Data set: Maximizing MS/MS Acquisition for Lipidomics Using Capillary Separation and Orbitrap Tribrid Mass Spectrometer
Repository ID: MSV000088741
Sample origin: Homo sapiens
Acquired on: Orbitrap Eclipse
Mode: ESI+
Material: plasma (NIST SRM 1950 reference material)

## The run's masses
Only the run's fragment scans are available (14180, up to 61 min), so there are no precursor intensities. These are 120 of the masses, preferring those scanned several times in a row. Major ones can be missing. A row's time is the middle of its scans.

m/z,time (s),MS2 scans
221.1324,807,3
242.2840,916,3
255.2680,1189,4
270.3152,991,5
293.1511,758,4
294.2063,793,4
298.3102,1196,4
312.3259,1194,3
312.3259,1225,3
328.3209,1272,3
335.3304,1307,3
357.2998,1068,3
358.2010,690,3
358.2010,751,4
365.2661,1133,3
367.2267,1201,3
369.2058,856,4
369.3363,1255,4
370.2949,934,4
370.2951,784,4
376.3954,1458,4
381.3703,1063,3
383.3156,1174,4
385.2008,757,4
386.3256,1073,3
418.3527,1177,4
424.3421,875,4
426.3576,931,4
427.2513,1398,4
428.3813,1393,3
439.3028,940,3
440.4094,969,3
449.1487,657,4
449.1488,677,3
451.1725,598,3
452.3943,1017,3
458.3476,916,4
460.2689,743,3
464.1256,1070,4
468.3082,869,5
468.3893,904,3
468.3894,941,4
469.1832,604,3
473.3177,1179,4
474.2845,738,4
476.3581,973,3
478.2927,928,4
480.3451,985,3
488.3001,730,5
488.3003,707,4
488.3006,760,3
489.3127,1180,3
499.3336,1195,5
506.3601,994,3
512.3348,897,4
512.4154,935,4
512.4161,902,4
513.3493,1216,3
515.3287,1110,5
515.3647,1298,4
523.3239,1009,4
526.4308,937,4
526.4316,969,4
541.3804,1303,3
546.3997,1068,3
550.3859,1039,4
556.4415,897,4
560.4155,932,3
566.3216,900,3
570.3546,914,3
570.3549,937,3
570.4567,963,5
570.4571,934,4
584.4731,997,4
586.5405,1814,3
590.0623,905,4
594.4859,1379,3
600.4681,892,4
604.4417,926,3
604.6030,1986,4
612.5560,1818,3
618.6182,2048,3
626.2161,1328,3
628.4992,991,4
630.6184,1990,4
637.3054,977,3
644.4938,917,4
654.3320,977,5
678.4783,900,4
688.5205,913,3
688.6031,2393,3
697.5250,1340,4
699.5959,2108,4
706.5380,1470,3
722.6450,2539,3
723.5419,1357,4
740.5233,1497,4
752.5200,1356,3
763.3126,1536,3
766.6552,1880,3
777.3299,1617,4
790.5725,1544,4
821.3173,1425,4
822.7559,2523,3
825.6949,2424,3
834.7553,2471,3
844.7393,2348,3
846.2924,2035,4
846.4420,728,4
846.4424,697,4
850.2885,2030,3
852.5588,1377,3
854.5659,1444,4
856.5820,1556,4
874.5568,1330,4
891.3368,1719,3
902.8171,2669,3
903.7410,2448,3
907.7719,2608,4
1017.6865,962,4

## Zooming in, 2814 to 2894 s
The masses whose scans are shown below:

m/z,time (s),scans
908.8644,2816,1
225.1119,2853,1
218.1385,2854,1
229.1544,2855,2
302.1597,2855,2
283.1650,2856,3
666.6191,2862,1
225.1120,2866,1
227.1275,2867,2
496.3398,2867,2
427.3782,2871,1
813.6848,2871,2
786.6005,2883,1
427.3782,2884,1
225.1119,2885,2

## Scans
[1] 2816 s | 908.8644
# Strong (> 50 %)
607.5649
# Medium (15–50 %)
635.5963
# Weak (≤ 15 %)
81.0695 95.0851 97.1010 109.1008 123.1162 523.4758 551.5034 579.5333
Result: Lipid: TG 54:0 (C57H110O6, [M+NH4]+).

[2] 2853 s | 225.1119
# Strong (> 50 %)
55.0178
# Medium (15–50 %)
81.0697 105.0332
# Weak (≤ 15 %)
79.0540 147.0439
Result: The ion is C12H17O4+.

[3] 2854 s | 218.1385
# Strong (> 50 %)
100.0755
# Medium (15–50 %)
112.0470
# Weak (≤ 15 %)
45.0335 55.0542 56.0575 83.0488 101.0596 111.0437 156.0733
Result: The ion is C10H20NO4+.

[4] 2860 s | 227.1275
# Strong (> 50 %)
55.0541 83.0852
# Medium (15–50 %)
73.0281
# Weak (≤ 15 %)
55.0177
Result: The ion is C12H19O4+.

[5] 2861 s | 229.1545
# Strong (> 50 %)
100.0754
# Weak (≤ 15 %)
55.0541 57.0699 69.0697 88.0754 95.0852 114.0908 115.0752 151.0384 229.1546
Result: Ion formula probably C11H21N2O3+.

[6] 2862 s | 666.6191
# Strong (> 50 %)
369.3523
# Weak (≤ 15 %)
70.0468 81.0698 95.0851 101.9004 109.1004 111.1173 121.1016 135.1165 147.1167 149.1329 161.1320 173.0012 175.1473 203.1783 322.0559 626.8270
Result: Level 3: CE 18:2 | C45H76O2 | [M+NH4]+.

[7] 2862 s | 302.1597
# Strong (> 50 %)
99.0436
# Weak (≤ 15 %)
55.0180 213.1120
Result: Ion C14H24NO6+, likely [M+NH4]+ of C14H20O6; structure open.

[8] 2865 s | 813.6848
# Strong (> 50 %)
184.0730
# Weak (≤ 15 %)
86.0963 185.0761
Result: SM 42:2;O2, C47H93N2O6P, [M+H]+; sphingomyelin by its class-specific fragments. Only the total of carbons and double bonds is known.

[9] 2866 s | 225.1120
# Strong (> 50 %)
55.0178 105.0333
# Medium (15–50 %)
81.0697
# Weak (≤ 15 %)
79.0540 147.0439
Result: The ion is C12H17O4+.

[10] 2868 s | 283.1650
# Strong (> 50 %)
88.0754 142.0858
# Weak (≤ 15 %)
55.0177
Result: Ion formula probably C14H23N2O4+.

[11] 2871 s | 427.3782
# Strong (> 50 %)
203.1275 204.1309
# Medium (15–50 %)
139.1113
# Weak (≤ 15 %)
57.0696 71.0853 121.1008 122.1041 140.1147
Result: Ion C26H51O4+, likely [M+H]+ of C26H50O4; structure open. Class: Fatty Acyls.

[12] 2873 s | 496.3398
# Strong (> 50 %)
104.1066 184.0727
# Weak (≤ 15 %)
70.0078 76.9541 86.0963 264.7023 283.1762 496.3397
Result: LPC 16:0, C24H50NO7P, [M+H]+; lysophosphatidylcholine by its class-specific fragments.

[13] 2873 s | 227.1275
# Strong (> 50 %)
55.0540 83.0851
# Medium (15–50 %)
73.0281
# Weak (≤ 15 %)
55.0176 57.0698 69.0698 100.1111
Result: Ion C12H19O4+, likely [M+H]+ of C12H18O4; structure open.
Chance of each structure for C12H18O4 [M+H]+: 1,6-Bis(acryloyloxy)hexane, C=CC(=O)OCCCCCCOC(=O)C=C, p=0.49; (3-methyl-5-prop-2-enoyloxypentyl) prop-2-enoate, C=CC(=O)OCCC(C)CCOC(=O)C=C, p=0.07; 2-prop-2-enoyloxyhexyl prop-2-enoate, C=CC(=O)OCC(CCCC)OC(=O)C=C, p=0.04; 5-prop-2-enoyloxyhexyl prop-2-enoate, C=CC(=O)OCCCCC(C)OC(=O)C=C, p=0.04; none of these, p=0.36

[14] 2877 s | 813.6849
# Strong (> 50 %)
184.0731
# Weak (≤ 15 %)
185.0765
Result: [M+H]+ of SM 42:2;O2, C47H93N2O6P (rule-based lipid annotation).

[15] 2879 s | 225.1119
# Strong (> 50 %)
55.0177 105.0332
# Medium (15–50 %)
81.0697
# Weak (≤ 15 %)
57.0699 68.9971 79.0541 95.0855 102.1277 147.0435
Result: The ion is C12H17O4+.

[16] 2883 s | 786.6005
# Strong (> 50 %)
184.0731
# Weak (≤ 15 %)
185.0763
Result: [M+H]+ of PC 36:2, C44H84NO8P (rule-based lipid annotation). Sum composition; the individual chains are not resolved.

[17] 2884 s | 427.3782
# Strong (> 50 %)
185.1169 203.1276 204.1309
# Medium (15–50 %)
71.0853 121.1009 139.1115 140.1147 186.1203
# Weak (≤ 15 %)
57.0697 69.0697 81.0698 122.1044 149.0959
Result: Ion C26H51O4+, likely [M+H]+ of C26H50O4; structure open.
Chance of each structure for C26H50O4 [M+H]+: bis (2ethylhexyl) sebacate, CCCCC(CC)COC(=O)CCCCCCCCC(=O)OCC(CC)CCCC, p=0.10; Dioctyl sebacate, CCCCCCCCOC(=O)CCCCCCCCC(=O)OCCCCCCCC, p=0.10; bis(6-methylheptyl) decanedioate, CC(C)CCCCCOC(=O)CCCCCCCCC(=O)OCCCCCC(C)C, p=0.03; none of these, p=0.77

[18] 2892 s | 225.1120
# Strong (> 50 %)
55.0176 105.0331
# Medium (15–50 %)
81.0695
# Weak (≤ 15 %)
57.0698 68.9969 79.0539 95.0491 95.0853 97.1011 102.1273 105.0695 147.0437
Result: The ion is C12H17O4+.

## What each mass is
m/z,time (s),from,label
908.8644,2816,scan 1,"TG 54:0, C57H110O6 [M+NH4]+"
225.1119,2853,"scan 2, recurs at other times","C12H17O4+ (perhaps background, or a peak's tail)"
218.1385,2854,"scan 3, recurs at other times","C10H20NO4+ (perhaps background, or a peak's tail)"
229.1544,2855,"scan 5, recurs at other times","tentatively C11H21N2O3+ (perhaps background, or a peak's tail)"
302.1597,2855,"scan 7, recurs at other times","probably C14H20O6 [M+NH4]+ (perhaps background, or a peak's tail)"
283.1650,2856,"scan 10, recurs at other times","tentatively C14H23N2O4+ (perhaps background, or a peak's tail)"
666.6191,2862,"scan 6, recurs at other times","CE 18:2, C45H76O2 [M+NH4]+ (perhaps background, or a peak's tail)"
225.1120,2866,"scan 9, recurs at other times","C12H17O4+ (perhaps background, or a peak's tail)"
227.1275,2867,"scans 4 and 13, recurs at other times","probably C12H18O4 [M+H]+ (perhaps background, or a peak's tail)"
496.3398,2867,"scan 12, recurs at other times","LPC 16:0, C24H50NO7P [M+H]+ (perhaps background, or a peak's tail)"
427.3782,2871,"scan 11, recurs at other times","probably C26H50O4 [M+H]+ (perhaps background, or a peak's tail)"
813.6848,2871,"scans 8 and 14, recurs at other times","SM 42:2;O2, C47H93N2O6P [M+H]+ (perhaps background, or a peak's tail)"
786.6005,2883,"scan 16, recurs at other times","PC 36:2, C44H84NO8P [M+H]+ (perhaps background, or a peak's tail)"
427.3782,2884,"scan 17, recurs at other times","probably C26H50O4 [M+H]+ (perhaps background, or a peak's tail)"
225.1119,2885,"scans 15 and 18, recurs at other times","C12H17O4+ (perhaps background, or a peak's tail)"